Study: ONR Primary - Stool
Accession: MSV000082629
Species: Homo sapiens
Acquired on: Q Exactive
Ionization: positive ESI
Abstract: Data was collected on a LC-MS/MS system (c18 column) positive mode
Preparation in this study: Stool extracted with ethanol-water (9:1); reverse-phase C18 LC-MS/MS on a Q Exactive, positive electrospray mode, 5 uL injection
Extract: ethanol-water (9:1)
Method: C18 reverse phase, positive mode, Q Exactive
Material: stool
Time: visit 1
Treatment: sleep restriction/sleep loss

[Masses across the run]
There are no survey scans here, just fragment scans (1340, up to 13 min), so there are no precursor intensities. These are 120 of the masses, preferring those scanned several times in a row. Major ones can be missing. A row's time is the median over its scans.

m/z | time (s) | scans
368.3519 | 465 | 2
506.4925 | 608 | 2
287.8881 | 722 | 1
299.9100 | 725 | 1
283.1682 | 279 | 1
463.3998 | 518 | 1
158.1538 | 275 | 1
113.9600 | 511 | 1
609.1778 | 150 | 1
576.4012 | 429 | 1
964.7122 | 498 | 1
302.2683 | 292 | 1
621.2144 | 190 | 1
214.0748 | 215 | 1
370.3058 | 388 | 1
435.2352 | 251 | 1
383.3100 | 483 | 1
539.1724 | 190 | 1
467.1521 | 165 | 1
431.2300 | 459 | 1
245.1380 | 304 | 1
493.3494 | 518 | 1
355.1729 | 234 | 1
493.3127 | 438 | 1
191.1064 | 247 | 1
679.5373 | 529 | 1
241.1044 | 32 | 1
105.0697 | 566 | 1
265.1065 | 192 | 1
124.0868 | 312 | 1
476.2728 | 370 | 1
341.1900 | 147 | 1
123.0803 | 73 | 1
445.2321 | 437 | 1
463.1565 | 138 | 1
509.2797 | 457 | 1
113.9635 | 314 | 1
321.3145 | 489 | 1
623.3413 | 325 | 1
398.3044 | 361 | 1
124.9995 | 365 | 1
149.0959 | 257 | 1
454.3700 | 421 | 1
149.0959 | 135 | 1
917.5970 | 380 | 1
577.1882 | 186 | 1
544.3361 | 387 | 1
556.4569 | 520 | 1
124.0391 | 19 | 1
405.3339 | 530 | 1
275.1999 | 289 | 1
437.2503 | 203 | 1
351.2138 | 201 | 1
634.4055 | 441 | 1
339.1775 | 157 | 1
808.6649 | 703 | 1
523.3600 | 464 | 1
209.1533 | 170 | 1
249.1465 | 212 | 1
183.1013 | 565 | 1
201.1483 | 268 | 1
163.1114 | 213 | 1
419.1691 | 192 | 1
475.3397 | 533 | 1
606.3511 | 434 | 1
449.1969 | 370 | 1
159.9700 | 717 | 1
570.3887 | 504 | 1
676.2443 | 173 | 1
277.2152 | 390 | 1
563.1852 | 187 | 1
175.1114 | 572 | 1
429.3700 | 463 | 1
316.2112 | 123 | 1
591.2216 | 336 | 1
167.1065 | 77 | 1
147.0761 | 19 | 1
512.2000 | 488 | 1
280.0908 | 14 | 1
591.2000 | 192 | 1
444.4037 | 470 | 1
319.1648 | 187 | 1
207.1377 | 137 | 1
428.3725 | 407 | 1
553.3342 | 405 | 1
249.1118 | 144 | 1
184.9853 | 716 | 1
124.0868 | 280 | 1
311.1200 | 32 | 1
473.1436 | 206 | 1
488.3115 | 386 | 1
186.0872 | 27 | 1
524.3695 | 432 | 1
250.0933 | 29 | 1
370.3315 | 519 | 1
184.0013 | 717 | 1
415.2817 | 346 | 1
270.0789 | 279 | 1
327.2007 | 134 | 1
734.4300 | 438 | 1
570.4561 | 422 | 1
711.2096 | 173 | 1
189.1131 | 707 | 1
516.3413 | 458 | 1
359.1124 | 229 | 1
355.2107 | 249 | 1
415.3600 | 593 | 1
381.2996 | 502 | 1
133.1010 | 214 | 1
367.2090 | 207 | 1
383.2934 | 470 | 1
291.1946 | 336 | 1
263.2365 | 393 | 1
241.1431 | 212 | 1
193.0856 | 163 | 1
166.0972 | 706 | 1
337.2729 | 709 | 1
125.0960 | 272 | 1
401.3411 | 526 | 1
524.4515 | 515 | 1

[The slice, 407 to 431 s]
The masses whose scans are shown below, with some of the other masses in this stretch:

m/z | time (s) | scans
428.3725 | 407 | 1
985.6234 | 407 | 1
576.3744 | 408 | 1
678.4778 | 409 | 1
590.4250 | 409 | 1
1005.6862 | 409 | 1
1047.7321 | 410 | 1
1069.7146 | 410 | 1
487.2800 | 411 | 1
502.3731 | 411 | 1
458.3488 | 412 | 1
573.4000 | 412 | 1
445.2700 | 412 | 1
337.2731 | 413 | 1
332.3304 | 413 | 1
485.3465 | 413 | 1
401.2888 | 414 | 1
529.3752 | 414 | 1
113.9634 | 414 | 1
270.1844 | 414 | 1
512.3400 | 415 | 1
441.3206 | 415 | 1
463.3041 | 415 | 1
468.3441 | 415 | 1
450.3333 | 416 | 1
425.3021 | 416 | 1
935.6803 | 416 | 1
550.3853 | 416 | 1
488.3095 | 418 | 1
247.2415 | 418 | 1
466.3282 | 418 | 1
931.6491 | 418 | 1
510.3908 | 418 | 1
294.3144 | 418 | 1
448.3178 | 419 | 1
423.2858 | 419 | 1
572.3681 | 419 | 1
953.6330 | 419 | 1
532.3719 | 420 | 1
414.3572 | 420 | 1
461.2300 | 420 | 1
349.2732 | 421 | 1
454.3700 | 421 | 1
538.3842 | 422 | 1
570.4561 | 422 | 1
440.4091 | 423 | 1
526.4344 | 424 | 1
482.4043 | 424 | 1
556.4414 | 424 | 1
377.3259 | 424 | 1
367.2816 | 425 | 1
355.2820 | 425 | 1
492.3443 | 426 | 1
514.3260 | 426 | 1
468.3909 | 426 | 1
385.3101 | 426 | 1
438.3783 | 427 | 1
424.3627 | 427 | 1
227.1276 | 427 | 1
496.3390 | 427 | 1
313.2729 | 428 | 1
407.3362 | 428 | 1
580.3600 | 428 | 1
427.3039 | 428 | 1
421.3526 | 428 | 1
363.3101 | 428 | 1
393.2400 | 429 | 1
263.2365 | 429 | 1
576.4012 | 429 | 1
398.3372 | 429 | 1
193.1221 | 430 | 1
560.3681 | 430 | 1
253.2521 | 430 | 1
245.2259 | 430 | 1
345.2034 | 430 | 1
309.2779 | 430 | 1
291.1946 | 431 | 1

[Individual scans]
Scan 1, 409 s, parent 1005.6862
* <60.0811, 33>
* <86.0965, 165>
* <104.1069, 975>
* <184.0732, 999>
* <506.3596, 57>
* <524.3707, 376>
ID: By mass alone: 104.1069 C5H14NO+, 86.0965 C5H12N+. Commonly read as 104.1069 (choline), though other structures fit.

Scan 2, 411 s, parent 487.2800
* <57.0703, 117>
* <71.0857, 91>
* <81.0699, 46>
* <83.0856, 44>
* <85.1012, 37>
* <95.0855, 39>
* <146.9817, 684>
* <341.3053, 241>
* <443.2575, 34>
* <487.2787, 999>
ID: Likely formula C23H45O7P ([M+Na]+, ion C23H45NaO7P+). Likely class: Glycerophospholipids.
Peak formulas, by exact mass: 487.2787 = C23H45NaO7P+ precursor | 341.3053 = C21H41O3+ | 146.9817 = C2H5NaO4P+ | 95.0855 = C7H11+ | 85.1012 = C6H13+ | 83.0856 = C6H11+ | 81.0699 = C6H9+ | 71.0857 = C5H11+ | 57.0703 = C4H9+
Ranked candidates for C23H45O7P [M+Na]+: CCCCCCCCCCCCCCCCCC(=O)OCC(O)COP1(=O)OCCO1 (in silico) 0.19 | something else 0.81

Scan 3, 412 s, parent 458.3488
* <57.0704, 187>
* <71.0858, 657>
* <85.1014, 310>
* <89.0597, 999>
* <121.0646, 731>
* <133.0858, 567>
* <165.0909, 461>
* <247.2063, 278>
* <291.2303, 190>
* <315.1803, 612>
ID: Likely formula C25H44O6 ([M+NH4]+, ion C25H48NO6+). Likely class: Benzene and substituted derivatives.
Peak formulas, by exact mass: 315.1803 = C16H27O6+ | 247.2063 = C17H27O+ | 165.0909 = C10H13O2+ | 121.0646 = C8H9O+ | 85.1014 = C6H13+ | 71.0858 = C5H11+ | 57.0704 = C4H9+
Ranked candidates for C25H44O6 [M+NH4]+: CCCCCCC(C)(C)c1ccc(OCCOCCOCCOCCOCCO)cc1 0.28 | CCCCCCCCCc1ccc(OCCOCCOCCOCCOCCO)cc1 0.14 | something else 0.58

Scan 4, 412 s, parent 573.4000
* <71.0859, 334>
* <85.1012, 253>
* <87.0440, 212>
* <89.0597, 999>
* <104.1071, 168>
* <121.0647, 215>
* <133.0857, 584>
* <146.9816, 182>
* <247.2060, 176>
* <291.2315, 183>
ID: [M+H]+ of C31H56O9; a weak lead is CCCCCCCCCc1ccc(OCCOCCOCCOCCOCCOCCOCCOCCO)cc1 or something close to it. Likely class: Phenol ethers.
Peak formulas, by exact mass: 291.2315 = C19H31O2+ | 247.2060 = C17H27O+ | 121.0647 = C8H9O+ | 87.0440 = C4H7O2+ | 85.1012 = C6H13+ | 71.0859 = C5H11+
Ranked candidates for C31H56O9 [M+H]+: CCCCCCCCCc1ccc(OCCOCCOCCOCCOCCOCCOCCOCCO)cc1 0.36 | CCCCCCC(C)(C)c1ccc(OCCOCCOCCOCCOCCOCCOCCOCCO)cc1 0.04 | CCCCC(CCCC)c1ccc(OCCOCCOCCOCCOCCOCCOCCOCCO)cc1 0.03 | something else 0.57

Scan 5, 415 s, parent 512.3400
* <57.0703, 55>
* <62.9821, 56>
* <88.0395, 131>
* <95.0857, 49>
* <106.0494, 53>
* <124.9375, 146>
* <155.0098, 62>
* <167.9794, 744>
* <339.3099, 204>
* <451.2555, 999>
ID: By mass alone: 106.0494 C3H8NO3+, 88.0395 C3H6NO2+, 57.0703 C4H9+.

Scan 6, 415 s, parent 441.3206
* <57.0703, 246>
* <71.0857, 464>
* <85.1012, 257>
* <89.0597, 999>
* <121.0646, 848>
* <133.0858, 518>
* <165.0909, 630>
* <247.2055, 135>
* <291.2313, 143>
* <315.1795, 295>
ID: Appears at about the same time as scan 3, and together they fit one molecule, C25H44O6, as [M+NH4]+ there and [M+H]+ here. [M+H]+ of C25H44O6; a weak lead is CCCCCCCCCc1ccc(OCCOCCOCCOCCOCCO)cc1 or something close to it.
Peak formulas, by exact mass: 315.1795 = C16H27O6+ | 291.2313 = C19H31O2+ | 247.2055 = C17H27O+ | 165.0909 = C10H13O2+ | 121.0646 = C8H9O+ | 85.1012 = C6H13+ | 71.0857 = C5H11+ | 57.0703 = C4H9+
Ranked candidates for C25H44O6 [M+H]+: CCCCCCCCCc1ccc(OCCOCCOCCOCCOCCO)cc1 0.28 | CCCCCCC(C)(C)c1ccc(OCCOCCOCCOCCOCCO)cc1 0.14 | something else 0.58

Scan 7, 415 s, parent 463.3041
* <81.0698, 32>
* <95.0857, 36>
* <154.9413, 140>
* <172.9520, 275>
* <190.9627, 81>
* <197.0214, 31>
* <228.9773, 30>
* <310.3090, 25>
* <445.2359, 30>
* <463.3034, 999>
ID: Appears at about the same time as scan 6, and together they fit one molecule, C25H44O6, as [M+H]+ there and [M+Na]+ here. Without that clue: Best ion formula, uncertain: C27H43O6+. This scan alone may not settle the call.

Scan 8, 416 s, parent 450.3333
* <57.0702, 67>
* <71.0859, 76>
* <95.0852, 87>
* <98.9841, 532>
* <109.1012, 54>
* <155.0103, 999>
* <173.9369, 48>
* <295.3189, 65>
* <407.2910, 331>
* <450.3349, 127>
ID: Best ion formula, uncertain: C23H49NO5P+.
Peak formulas, by exact mass: 450.3349 = C23H49NO5P+ precursor | 407.2910 = C21H44O5P+ (loss of C2H5N) | 155.0103 = C3H8O5P+ | 109.1012 = C8H13+ | 98.9841 = H4O4P+ | 95.0852 = C7H11+ | 71.0859 = C5H11+ | 57.0702 = C4H9+

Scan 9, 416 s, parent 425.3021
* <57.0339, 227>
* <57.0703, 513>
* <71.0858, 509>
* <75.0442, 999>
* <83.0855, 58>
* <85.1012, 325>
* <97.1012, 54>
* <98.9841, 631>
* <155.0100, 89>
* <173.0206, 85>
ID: A weak lead: LPA O-18:0, C21H45O6P, [M+H]+.
Peak formulas, by exact mass: 173.0206 = C3H10O6P+ | 155.0100 = C3H8O5P+ | 98.9841 = H4O4P+ | 97.1012 = C7H13+ | 85.1012 = C6H13+ | 83.0855 = C6H11+ | 75.0442 = C3H7O2+ | 71.0858 = C5H11+ | 57.0703 = C4H9+ | 57.0339 = C3H5O+

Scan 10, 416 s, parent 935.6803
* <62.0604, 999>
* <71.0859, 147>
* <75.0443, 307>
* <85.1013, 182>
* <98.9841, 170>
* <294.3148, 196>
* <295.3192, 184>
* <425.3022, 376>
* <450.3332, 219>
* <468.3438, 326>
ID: A weak lead: LPE O-18:0, C23H50NO6P, [2M+H]+. This ion alone may not settle the call.
Peak formulas, by exact mass: 468.3438 = C23H51NO6P+ | 450.3332 = C23H49NO5P+ | 294.3148 = C20H40N+ | 98.9841 = H4O4P+ | 85.1013 = C6H13+ | 75.0443 = C3H7O2+ | 71.0859 = C5H11+ | 62.0604 = C2H8NO+

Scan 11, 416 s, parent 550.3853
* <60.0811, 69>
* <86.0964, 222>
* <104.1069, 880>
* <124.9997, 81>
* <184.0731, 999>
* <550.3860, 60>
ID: Lipid: LPC 20:1 (C28H56NO7P, [M+H]+). The chain is known only by its carbons and double bonds.
Peak formulas, by exact mass: 550.3860 = C28H57NO7P+ precursor | 184.0731 = C5H15NO4P+ | 124.9997 = C2H6O4P+ | 104.1069 = C5H14NO+ | 86.0964 = C5H12N+ | 60.0811 = C3H10N+

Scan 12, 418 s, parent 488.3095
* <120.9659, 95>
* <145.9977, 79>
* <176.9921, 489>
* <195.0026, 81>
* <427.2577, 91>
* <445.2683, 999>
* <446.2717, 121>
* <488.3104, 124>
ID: Composition C23H48NNaO6P+; not identified further. Likely class: Glycerophospholipids.
Peak formulas, by exact mass: 488.3104 = C23H48NNaO6P+ precursor | 445.2683 = C21H43NaO6P+ (loss of C2H5N) | 427.2577 = C21H41NaO5P+ (loss of C2H7NO) | 195.0026 = C3H9NaO6P+ | 176.9921 = C3H7NaO5P+ | 145.9977 = C2H6NNaO3P+

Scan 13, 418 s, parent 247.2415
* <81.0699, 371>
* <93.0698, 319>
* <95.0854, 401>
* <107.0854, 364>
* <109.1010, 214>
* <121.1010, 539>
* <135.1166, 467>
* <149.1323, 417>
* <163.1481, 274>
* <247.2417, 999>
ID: Composition C18H31+; not identified further.
Peak formulas, by exact mass: 247.2417 = C18H31+ precursor | 163.1481 = C12H19+ (loss of C6H12) | 149.1323 = C11H17+ (loss of C7H14) | 135.1166 = C10H15+ | 121.1010 = C9H13+ | 109.1010 = C8H13+ | 107.0854 = C8H11+ | 95.0854 = C7H11+ | 93.0698 = C7H9+ | 81.0699 = C6H9+

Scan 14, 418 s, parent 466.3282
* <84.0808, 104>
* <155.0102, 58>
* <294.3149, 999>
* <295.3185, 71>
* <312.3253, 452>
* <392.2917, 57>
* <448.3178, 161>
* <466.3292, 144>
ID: Composition C23H49NO6P+; not identified further. Likely class: Glycerophospholipids.
Peak formulas, by exact mass: 466.3292 = C23H49NO6P+ precursor | 448.3178 = C23H47NO5P+ (loss of H2O) | 392.2917 = C20H43NO4P+ (loss of C3H6O2) | 312.3253 = C20H42NO+ | 294.3149 = C20H40N+ | 155.0102 = C3H8O5P+ | 84.0808 = C5H10N+

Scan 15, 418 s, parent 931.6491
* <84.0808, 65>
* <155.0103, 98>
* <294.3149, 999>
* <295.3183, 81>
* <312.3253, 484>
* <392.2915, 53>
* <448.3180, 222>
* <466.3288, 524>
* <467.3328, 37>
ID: Best ion formula, uncertain: C46H97N2O12P2+.
Peak formulas, by exact mass: 466.3288 = C23H49NO6P+ | 448.3180 = C23H47NO5P+ | 392.2915 = C20H43NO4P+ | 312.3253 = C20H42NO+ | 294.3149 = C20H40N+ | 155.0103 = C3H8O5P+ | 84.0808 = C5H10N+

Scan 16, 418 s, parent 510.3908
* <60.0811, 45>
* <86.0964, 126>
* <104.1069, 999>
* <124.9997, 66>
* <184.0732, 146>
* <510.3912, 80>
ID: Lipid LPC O-18:0 (C26H56NO6P, [M+H]+), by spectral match. Class: ether lysophosphatidylcholine.
Peak formulas, by exact mass: 510.3912 = C26H57NO6P+ precursor | 184.0732 = C5H15NO4P+ | 124.9997 = C2H6O4P+ | 104.1069 = C5H14NO+ | 86.0964 = C5H12N+ | 60.0811 = C3H10N+

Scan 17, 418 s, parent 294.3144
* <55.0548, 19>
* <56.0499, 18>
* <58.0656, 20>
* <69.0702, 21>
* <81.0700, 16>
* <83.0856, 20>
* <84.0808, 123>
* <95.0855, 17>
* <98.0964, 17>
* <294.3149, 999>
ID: Best ion formula, uncertain: C20H40N+.
Peak formulas, by exact mass: 294.3149 = C20H40N+ precursor | 98.0964 = C6H12N+ | 95.0855 = C7H11+ | 84.0808 = C5H10N+ | 83.0856 = C6H11+ | 81.0700 = C6H9+ | 69.0702 = C5H9+ | 58.0656 = C3H8N+ | 56.0499 = C3H6N+ | 55.0548 = C4H7+

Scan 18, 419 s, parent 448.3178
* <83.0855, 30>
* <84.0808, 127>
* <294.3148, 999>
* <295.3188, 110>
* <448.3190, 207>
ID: A weak lead: LPE O-18:1, C23H48NO6P, [M+H-H2O]+. This ion alone may not settle the call.
Peak formulas, by exact mass: 448.3190 = C23H47NO5P+ precursor | 294.3148 = C20H40N+ | 84.0808 = C5H10N+

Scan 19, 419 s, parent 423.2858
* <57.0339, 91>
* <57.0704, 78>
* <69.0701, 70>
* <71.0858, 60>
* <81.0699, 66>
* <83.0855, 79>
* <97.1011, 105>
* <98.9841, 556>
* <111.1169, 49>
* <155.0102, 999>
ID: Likely the lipid LPA O-18:1 (C21H43O6P, [M+H]+).
Peak formulas, by exact mass: 155.0102 = C3H8O5P+ | 111.1169 = C8H15+ | 98.9841 = H4O4P+ | 97.1011 = C7H13+ | 83.0855 = C6H11+ | 81.0699 = C6H9+ | 71.0858 = C5H11+ | 69.0701 = C5H9+ | 57.0704 = C4H9+ | 57.0339 = C3H5O+

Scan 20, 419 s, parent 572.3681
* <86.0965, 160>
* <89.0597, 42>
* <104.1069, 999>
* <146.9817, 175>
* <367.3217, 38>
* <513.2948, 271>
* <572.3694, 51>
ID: Comes out with scan 11, and the two masses fit one molecule, C28H56NO7P, as [M+H]+ there and [M+Na]+ here. So this ion is probably C28H56NNaO7P+.
Peak formulas, by exact mass: 572.3694 = C28H56NNaO7P+ precursor | 513.2948 = C25H47NaO7P+ (loss of C3H9N) | 146.9817 = C2H5NaO4P+ | 104.1069 = C5H14NO+ | 86.0965 = C5H12N+

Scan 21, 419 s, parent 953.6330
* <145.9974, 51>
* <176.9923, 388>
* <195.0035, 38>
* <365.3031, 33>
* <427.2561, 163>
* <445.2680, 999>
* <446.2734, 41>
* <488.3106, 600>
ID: Appears at about the same time as scan 18, and the two masses fit one molecule, C23H48NO6P, as [M+H-H2O]+ there and [2M+Na]+ here. Likely the lipid LPE O-18:1 (C23H48NO6P, [2M+Na]+). This ion alone may not settle the call.
Peak formulas, by exact mass: 488.3106 = C23H48NNaO6P+ | 176.9923 = C3H7NaO5P+ | 145.9974 = C2H6NNaO3P+

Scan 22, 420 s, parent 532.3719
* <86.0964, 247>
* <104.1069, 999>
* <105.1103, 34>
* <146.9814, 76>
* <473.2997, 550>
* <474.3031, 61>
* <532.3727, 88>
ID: Comes out with scan 16, and the two masses fit one molecule, C26H56NO6P, as [M+H]+ there and [M+Na]+ here. Lipid LPC O-18:0 (C26H56NO6P, [M+Na]+), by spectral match. The spectrum gives chain length, not branching or attachment site. (ether lysophosphatidylcholine).
Peak formulas, by exact mass: 532.3727 = C26H56NNaO6P+ precursor | 473.2997 = C23H47NaO6P+ (loss of C3H9N) | 146.9814 = C2H5NaO4P+ | 104.1069 = C5H14NO+ | 86.0964 = C5H12N+

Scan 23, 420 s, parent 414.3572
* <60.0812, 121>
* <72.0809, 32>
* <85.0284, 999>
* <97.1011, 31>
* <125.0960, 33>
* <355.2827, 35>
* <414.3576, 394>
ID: Fragments are those of a acylcarnitine. Mass fits CAR 17:0, C24H47NO4, as [M+H]+.
Peak formulas, by exact mass: 414.3576 = C24H48NO4+ precursor | 85.0284 = C4H5O2+ | 60.0812 = C3H10N+

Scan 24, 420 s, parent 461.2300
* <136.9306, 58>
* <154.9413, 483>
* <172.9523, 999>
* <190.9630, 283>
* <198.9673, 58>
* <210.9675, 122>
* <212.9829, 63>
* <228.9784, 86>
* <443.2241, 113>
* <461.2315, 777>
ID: Not annotated.

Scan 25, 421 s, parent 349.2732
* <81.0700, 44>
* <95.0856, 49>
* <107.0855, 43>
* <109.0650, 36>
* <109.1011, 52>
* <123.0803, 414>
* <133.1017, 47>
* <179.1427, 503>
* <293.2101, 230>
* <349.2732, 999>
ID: Composition C22H37O3+; not identified further.
Peak formulas, by exact mass: 349.2732 = C22H37O3+ precursor | 293.2101 = C18H29O3+ (loss of C4H8) | 179.1427 = C12H19O+ | 133.1017 = C10H13+ | 123.0803 = C8H11O+ | 109.1011 = C8H13+ | 109.0650 = C7H9O+ | 107.0855 = C8H11+ | 95.0856 = C7H11+ | 81.0700 = C6H9+

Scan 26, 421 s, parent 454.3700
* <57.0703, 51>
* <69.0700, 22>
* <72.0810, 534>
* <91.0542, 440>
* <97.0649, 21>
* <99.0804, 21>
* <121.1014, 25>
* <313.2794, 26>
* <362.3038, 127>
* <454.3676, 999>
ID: By mass alone: 91.0542 C7H7+, 72.0810 C4H10N+, 57.0703 C4H9+. Commonly read as 91.0542 (benzyl or tropylium), though other structures fit. Ranked ion formulas (unconfirmed): C27H52NO2S+ 0.24.

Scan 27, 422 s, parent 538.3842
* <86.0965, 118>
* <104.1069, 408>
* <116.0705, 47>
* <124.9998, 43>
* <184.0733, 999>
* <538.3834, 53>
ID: Fragments are those of a lysophosphatidylcholine. Mass fits LPC 19:0, C27H56NO7P, as [M+H]+. The spectrum gives chain length, not branching or attachment site.
Peak formulas, by exact mass: 538.3834 = C27H57NO7P+ precursor | 184.0733 = C5H15NO4P+ | 124.9998 = C2H6O4P+ | 116.0705 = C5H10NO2+ | 104.1069 = C5H14NO+ | 86.0965 = C5H12N+

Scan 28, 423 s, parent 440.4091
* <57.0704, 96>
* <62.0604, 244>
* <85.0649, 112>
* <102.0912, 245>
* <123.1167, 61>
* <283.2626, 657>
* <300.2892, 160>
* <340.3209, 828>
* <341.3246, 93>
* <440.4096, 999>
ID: Likely formula C27H53NO3 ([M+H]+, ion C27H54NO3+). Likely class: Fatty Acyls.
Peak formulas, by exact mass: 440.4096 = C27H54NO3+ precursor | 340.3209 = C21H42NO2+ | 300.2892 = C18H38NO2+ | 283.2626 = C18H35O2+ | 123.1167 = C9H15+ | 102.0912 = C5H12NO+ | 85.0649 = C5H9O+ | 62.0604 = C2H8NO+ | 57.0704 = C4H9+
Ranked candidates for C27H53NO3 [M+H]+: CCCCCCCCCCCCCCCC(=O)OCCN1C(C)(C)CC(O)CC1(C)C (in silico) 0.20 | something else 0.80

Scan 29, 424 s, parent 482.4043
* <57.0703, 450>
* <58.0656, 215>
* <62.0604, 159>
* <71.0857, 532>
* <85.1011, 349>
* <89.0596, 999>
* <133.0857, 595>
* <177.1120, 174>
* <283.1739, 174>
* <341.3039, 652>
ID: Composition C25H56NO7+; not identified further. Likely class: Organooxygen compounds.
Peak formulas, by exact mass: 283.1739 = C12H27O7+ | 85.1011 = C6H13+ | 71.0857 = C5H11+ | 57.0703 = C4H9+

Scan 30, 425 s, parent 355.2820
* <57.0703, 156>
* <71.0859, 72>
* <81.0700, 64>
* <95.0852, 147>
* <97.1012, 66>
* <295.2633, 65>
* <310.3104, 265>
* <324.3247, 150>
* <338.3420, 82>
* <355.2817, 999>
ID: By mass alone: 97.1012 C7H13+, 95.0852 C7H11+, 81.0700 C6H9+, 71.0859 C5H11+, 57.0703 C4H9+.

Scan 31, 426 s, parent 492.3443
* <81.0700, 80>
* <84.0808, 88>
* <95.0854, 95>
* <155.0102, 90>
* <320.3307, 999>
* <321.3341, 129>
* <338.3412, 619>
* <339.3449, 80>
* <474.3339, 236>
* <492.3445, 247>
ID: Lipid LPE O-20:2 (C25H50NO6P, [M+H]+); chains and positions are not fixed.
Peak formulas, by exact mass: 492.3445 = C25H51NO6P+ precursor | 474.3339 = C25H49NO5P+ (loss of H2O) | 338.3412 = C22H44NO+ | 320.3307 = C22H42N+ | 155.0102 = C3H8O5P+ | 95.0854 = C7H11+ | 84.0808 = C5H10N+ | 81.0700 = C6H9+

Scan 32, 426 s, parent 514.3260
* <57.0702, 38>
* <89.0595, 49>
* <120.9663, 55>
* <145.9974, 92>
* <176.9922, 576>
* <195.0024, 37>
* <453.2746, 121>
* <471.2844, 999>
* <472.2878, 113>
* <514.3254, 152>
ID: Comes out with scan 31, and the two masses fit one molecule, C25H50NO6P, as [M+H]+ there and [M+Na]+ here. A weak lead: LPE O-20:2, C25H50NO6P, [M+Na]+.
Peak formulas, by exact mass: 514.3254 = C25H50NNaO6P+ precursor | 471.2844 = C23H45NaO6P+ (loss of C2H5N) | 453.2746 = C23H43NaO5P+ (loss of C2H7NO) | 176.9922 = C3H7NaO5P+ | 145.9974 = C2H6NNaO3P+

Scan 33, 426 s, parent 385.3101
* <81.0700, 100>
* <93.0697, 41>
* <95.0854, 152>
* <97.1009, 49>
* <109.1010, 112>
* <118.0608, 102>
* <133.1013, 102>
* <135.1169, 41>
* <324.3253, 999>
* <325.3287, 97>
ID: Best ion formula, uncertain: C26H41O2+. This scan alone may not settle the call. Some main peaks are unassigned, so the spectrum may be mixed.

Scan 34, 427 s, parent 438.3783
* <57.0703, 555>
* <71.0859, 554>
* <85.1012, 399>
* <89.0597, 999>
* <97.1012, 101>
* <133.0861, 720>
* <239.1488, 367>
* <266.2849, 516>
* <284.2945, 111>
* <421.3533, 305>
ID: Likely formula C23H48O6 ([M+NH4]+, ion C23H52NO6+). Likely class: Organooxygen compounds.
Peak formulas, by exact mass: 421.3533 = C23H49O6+ (loss of NH3) | 239.1488 = C10H23O6+ | 97.1012 = C7H13+ | 85.1012 = C6H13+ | 71.0859 = C5H11+ | 57.0703 = C4H9+

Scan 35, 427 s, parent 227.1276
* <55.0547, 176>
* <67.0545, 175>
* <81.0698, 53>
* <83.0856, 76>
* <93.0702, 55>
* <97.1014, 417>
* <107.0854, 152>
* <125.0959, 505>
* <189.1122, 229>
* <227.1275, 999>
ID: Composition C12H19O4+; not identified further. Possibly formed in the source.
Peak formulas, by exact mass: 227.1275 = C12H19O4+ precursor | 189.1122 = C9H17O4+ (loss of C3H2) | 125.0959 = C8H13O+ | 107.0854 = C8H11+ | 97.1014 = C7H13+ | 93.0702 = C7H9+ | 83.0856 = C6H11+ | 81.0698 = C6H9+ | 67.0545 = C5H7+ | 55.0547 = C4H7+

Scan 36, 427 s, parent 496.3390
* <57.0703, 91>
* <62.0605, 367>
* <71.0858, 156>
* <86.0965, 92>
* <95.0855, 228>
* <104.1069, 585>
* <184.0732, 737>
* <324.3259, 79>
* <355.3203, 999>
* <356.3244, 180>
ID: Composition C24H51NO7P+; not identified further. Likely class: Glycerophospholipids.
Peak formulas, by exact mass: 355.3203 = C22H43O3+ | 324.3259 = C21H42NO+ | 184.0732 = C5H15NO4P+ | 104.1069 = C5H14NO+ | 95.0855 = C7H11+ | 86.0965 = C5H12N+ | 71.0858 = C5H11+ | 62.0605 = C2H8NO+ | 57.0703 = C4H9+

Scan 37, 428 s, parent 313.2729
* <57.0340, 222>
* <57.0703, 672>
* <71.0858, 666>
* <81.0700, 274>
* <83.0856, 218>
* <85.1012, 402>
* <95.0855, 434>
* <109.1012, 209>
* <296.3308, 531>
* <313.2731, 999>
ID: Likely the lipid MG 16:0 (C19H38O4, [M+H-H2O]+).
Peak formulas, by exact mass: 313.2731 = C19H37O3+ precursor | 109.1012 = C8H13+ | 95.0855 = C7H11+ | 85.1012 = C6H13+ | 83.0856 = C6H11+ | 81.0700 = C6H9+ | 71.0858 = C5H11+ | 57.0703 = C4H9+ | 57.0340 = C3H5O+

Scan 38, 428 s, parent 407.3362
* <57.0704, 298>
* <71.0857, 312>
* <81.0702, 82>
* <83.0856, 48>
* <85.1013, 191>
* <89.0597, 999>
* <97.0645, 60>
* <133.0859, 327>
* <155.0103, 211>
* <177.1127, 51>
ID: Level 3: C22H46O6 | [M+H]+ | Laureth-5 or isomer | CCCCCCCCCCCCOCCOCCOCCOCCOCCO The spectrum does not place double bonds or branches.
Peak formulas, by exact mass: 85.1013 = C6H13+ | 83.0856 = C6H11+ | 71.0857 = C5H11+ | 57.0704 = C4H9+

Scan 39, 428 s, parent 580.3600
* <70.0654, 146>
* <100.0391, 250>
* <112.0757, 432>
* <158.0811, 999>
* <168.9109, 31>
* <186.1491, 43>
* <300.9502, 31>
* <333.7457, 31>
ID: Ranked ion formulas (unconfirmed): C28H55NO9P+ 0.78; C33H51NNaO6+ 0.12. The first would be C28H54NO9P as [M+H]+. Assuming C28H55NO9P+: peaks explained: 186.1491 C10H20NO2+, 158.0811 C7H12NO3+, 112.0757 C6H10NO+, 100.0391 C4H6NO2+, 70.0654 C4H8N+.

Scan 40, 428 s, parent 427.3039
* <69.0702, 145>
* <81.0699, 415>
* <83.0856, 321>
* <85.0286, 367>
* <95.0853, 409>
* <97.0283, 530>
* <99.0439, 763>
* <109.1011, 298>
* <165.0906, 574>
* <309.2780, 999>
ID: Ranked ion formulas (unconfirmed): C24H43O6+ 0.84. The first would be C24H42O6 as [M+H]+. Assuming C24H43O6+: assigned product ions: 309.2780 C20H37O2+, 165.0906 C10H13O2+, 109.1011 C8H13+, 99.0439 C5H7O2+, 97.0283 C5H5O2+, 95.0853 C7H11+, 85.0286 C4H5O2+, 83.0856 C6H11+, 81.0699 C6H9+, 69.0702 C5H9+.

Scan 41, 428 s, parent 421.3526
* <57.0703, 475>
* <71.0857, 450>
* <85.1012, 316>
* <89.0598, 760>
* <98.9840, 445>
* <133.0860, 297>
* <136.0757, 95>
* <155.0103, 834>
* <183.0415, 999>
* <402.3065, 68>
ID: Appears at about the same time as scan 34, and the two masses fit one molecule, C23H48O6, as [M+NH4]+ there and [M+H]+ here. So this ion is probably C23H49O6+.
Peak formulas, by exact mass: 85.1012 = C6H13+ | 71.0857 = C5H11+ | 57.0703 = C4H9+

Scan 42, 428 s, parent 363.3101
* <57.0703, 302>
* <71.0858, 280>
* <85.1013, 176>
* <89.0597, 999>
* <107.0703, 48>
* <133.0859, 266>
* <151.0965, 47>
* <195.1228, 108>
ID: [M+H]+ of C20H42O5. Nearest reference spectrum 3,6,9,12-Tetraoxatetracosan-1-ol, CCCCCCCCCCCCOCCOCCOCCOCCO; the fit is partial, so an isomer is as likely. Chain isomers are possible.
Peak formulas, by exact mass: 195.1228 = C8H19O5+ | 151.0965 = C6H15O4+ | 107.0703 = C4H11O3+ | 85.1013 = C6H13+ | 71.0858 = C5H11+ | 57.0703 = C4H9+

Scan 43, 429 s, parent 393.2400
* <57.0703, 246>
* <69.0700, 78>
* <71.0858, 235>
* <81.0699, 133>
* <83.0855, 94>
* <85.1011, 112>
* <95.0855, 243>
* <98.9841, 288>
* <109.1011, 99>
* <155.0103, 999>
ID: Composition C19H38O6P+; not identified further. Likely class: Glycerophospholipids.
Peak formulas, by exact mass: 155.0103 = C3H8O5P+ | 109.1011 = C8H13+ | 98.9841 = H4O4P+ | 95.0855 = C7H11+ | 85.1011 = C6H13+ | 83.0855 = C6H11+ | 81.0699 = C6H9+ | 71.0858 = C5H11+ | 69.0700 = C5H9+ | 57.0703 = C4H9+

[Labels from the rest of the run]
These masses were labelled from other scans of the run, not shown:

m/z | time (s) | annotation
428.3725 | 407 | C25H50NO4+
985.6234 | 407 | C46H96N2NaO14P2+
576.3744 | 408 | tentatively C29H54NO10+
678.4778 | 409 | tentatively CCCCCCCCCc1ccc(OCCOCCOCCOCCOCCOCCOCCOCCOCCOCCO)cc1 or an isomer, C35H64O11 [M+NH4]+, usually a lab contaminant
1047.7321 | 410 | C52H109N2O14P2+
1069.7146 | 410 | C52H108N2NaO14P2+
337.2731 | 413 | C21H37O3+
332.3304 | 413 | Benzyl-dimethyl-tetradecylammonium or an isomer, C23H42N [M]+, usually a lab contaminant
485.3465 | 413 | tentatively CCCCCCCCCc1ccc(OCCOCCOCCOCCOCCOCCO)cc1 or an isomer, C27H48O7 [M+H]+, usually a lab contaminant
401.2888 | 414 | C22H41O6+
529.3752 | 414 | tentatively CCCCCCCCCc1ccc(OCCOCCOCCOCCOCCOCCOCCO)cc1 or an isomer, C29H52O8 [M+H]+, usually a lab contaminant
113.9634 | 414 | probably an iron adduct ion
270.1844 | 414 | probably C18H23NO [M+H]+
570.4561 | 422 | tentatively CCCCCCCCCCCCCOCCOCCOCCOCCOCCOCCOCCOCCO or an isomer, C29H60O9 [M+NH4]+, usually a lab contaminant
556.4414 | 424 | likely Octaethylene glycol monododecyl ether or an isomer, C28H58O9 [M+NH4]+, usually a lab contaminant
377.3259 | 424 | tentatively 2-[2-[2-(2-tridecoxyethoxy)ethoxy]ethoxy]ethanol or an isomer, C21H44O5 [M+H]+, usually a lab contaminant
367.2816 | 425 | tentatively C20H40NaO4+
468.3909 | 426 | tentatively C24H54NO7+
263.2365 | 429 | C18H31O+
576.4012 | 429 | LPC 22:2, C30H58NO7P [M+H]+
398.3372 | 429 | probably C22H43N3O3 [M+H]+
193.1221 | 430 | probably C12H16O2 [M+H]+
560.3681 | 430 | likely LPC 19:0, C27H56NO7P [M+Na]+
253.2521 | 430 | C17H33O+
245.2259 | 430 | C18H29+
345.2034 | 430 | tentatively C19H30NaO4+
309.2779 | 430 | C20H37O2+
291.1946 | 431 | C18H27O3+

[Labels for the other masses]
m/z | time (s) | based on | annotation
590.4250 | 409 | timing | probably [M+NH4]+ of the molecule that gives 573.4000 (tentatively CCCCCCCCCc1ccc(OCCOCCOCCOCCOCCOCCOCCOCCO)cc1 or an isomer), usually a lab contaminant
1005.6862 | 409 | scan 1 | unknown
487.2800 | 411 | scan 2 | probably C23H45O7P [M+Na]+
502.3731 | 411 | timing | probably [M+NH4]+ of the molecule that gives 485.3465 (tentatively CCCCCCCCCc1ccc(OCCOCCOCCOCCOCCOCCO)cc1 or an isomer), usually a lab contaminant
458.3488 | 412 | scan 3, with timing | probably [M+NH4]+ of the molecule that gives 441.3206 (tentatively CCCCCCCCCc1ccc(OCCOCCOCCOCCOCCO)cc1 or an isomer), usually a lab contaminant
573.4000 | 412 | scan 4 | tentatively CCCCCCCCCc1ccc(OCCOCCOCCOCCOCCOCCOCCOCCO)cc1 or an isomer, C31H56O9 [M+H]+, usually a lab contaminant
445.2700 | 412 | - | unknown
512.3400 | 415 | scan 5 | unknown
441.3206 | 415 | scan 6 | tentatively CCCCCCCCCc1ccc(OCCOCCOCCOCCOCCO)cc1 or an isomer, C25H44O6 [M+H]+, usually a lab contaminant
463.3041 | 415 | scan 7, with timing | tentatively C27H43O6+, though it may just be [M+Na]+ of the molecule that gives 441.3206 (tentatively CCCCCCCCCc1ccc(OCCOCCOCCOCCOCCO)cc1 or an isomer), usually a lab contaminant
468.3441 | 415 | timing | probably [M+H]+ of the molecule that gives 935.6803 (tentatively LPE O-18:0)
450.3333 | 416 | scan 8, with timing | probably [M+H-H2O]+ of the molecule that gives 935.6803 (tentatively LPE O-18:0)
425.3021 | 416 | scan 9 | tentatively LPA O-18:0, C21H45O6P [M+H]+
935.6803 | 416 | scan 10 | tentatively LPE O-18:0, C23H50NO6P [2M+H]+
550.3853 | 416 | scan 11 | LPC 20:1, C28H56NO7P [M+H]+
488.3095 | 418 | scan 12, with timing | probably [M+Na]+ of the molecule that gives 953.6330 (likely LPE O-18:1)
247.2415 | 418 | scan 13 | C18H31+
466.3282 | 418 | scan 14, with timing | probably [M+H]+ of the molecule that gives 953.6330 (likely LPE O-18:1)
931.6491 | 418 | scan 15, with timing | probably [2M+H]+ of the molecule that gives 953.6330 (likely LPE O-18:1)
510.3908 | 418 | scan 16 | putatively LPC O-18:0, C26H56NO6P [M+H]+
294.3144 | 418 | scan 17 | tentatively C20H40N+
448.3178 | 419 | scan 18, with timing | probably [M+H-H2O]+ of the molecule that gives 953.6330 (likely LPE O-18:1)
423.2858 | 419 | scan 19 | likely LPA O-18:1, C21H43O6P [M+H]+
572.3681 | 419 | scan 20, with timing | probably [M+Na]+ of the molecule that gives 550.3853 (LPC 20:1)
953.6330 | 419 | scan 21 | likely LPE O-18:1, C23H48NO6P [2M+Na]+
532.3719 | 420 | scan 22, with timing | probably [M+Na]+ of the molecule that gives 510.3908 (putatively LPC O-18:0)
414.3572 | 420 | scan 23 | CAR 17:0, C24H47NO4 [M+H]+
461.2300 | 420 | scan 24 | unknown
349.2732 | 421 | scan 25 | C22H37O3+
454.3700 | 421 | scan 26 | unknown
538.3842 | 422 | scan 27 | LPC 19:0, C27H56NO7P [M+H]+
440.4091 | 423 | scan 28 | probably C27H53NO3 [M+H]+
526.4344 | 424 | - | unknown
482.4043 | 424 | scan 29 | C25H56NO7+
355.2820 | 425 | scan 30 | unknown
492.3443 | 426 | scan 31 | LPE O-20:2, C25H50NO6P [M+H]+
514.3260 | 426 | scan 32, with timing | probably [M+Na]+ of the molecule that gives 492.3443 (LPE O-20:2)
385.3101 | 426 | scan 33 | tentatively C26H41O2+ (the spectrum may be mixed)
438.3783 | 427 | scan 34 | probably C23H48O6 [M+NH4]+
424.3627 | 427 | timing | probably [M+NH4]+ of the molecule that gives 407.3362 (tentatively Laureth-5 or an isomer), usually a lab contaminant
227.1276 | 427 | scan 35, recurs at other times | C12H19O4+ (perhaps background, or a peak's tail)
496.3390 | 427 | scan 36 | C24H51NO7P+
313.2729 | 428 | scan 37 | likely MG 16:0, C19H38O4 [M+H-H2O]+
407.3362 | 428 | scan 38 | tentatively Laureth-5 or an isomer, C22H46O6 [M+H]+, usually a lab contaminant
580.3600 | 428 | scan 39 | unknown
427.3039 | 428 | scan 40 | unknown
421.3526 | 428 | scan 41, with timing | probably [M+H]+ of the molecule that gives 438.3783 (C23H48O6)
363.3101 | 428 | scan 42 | tentatively 3,6,9,12-Tetraoxatetracosan-1-ol or an isomer, C20H42O5 [M+H]+, usually a lab contaminant
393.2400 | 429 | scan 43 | C19H38O6P+

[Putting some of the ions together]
- At 412 s, 2 masses probably come from one molecule, tentatively CCCCCCCCCc1ccc(OCCOCCOCCOCCOCCOCCOCCOCCO)cc1 or an isomer (C31H56O9), usually a lab contaminant: 573.4000 [M+H]+ and 590.4250 [M+NH4]+.
- At 413 s, 2 masses probably come from one molecule, tentatively CCCCCCCCCc1ccc(OCCOCCOCCOCCOCCOCCO)cc1 or an isomer (C27H48O7), usually a lab contaminant: 485.3465 [M+H]+ and 502.3731 [M+NH4]+.
- At 415 s, 2 masses probably come from one molecule, tentatively CCCCCCCCCc1ccc(OCCOCCOCCOCCOCCO)cc1 or an isomer (C25H44O6), usually a lab contaminant: 441.3206 [M+H]+ and 458.3488 [M+NH4]+.
- At 416 s, 3 masses probably come from one molecule, tentatively LPE O-18:0 (C23H50NO6P): 935.6803 [2M+H]+, 468.3441 [M+H]+ and 450.3333 [M+H-H2O]+.
- At 416 s, 2 masses probably come from one molecule, LPC 20:1 (C28H56NO7P): 550.3853 [M+H]+ and 572.3681 [M+Na]+.
- At 418 s, 2 masses probably come from one molecule, putatively LPC O-18:0 (C26H56NO6P): 510.3908 [M+H]+ and 532.3719 [M+Na]+.
- At 419 s, 5 masses probably come from one molecule, likely LPE O-18:1 (C23H48NO6P): 953.6330 [2M+Na]+, 466.3282 [M+H]+, 488.3095 [M+Na]+, 448.3178 [M+H-H2O]+ and 931.6491 [2M+H]+.
- At 426 s, 2 masses probably come from one molecule, LPE O-20:2 (C25H50NO6P): 492.3443 [M+H]+ and 514.3260 [M+Na]+.
- At 427 s, 2 masses probably come from one molecule, C23H48O6: 438.3783 [M+NH4]+ and 421.3526 [M+H]+.
- At 428 s, 2 masses probably come from one molecule, tentatively Laureth-5 or an isomer (C22H46O6), usually a lab contaminant: 407.3362 [M+H]+ and 424.3627 [M+NH4]+.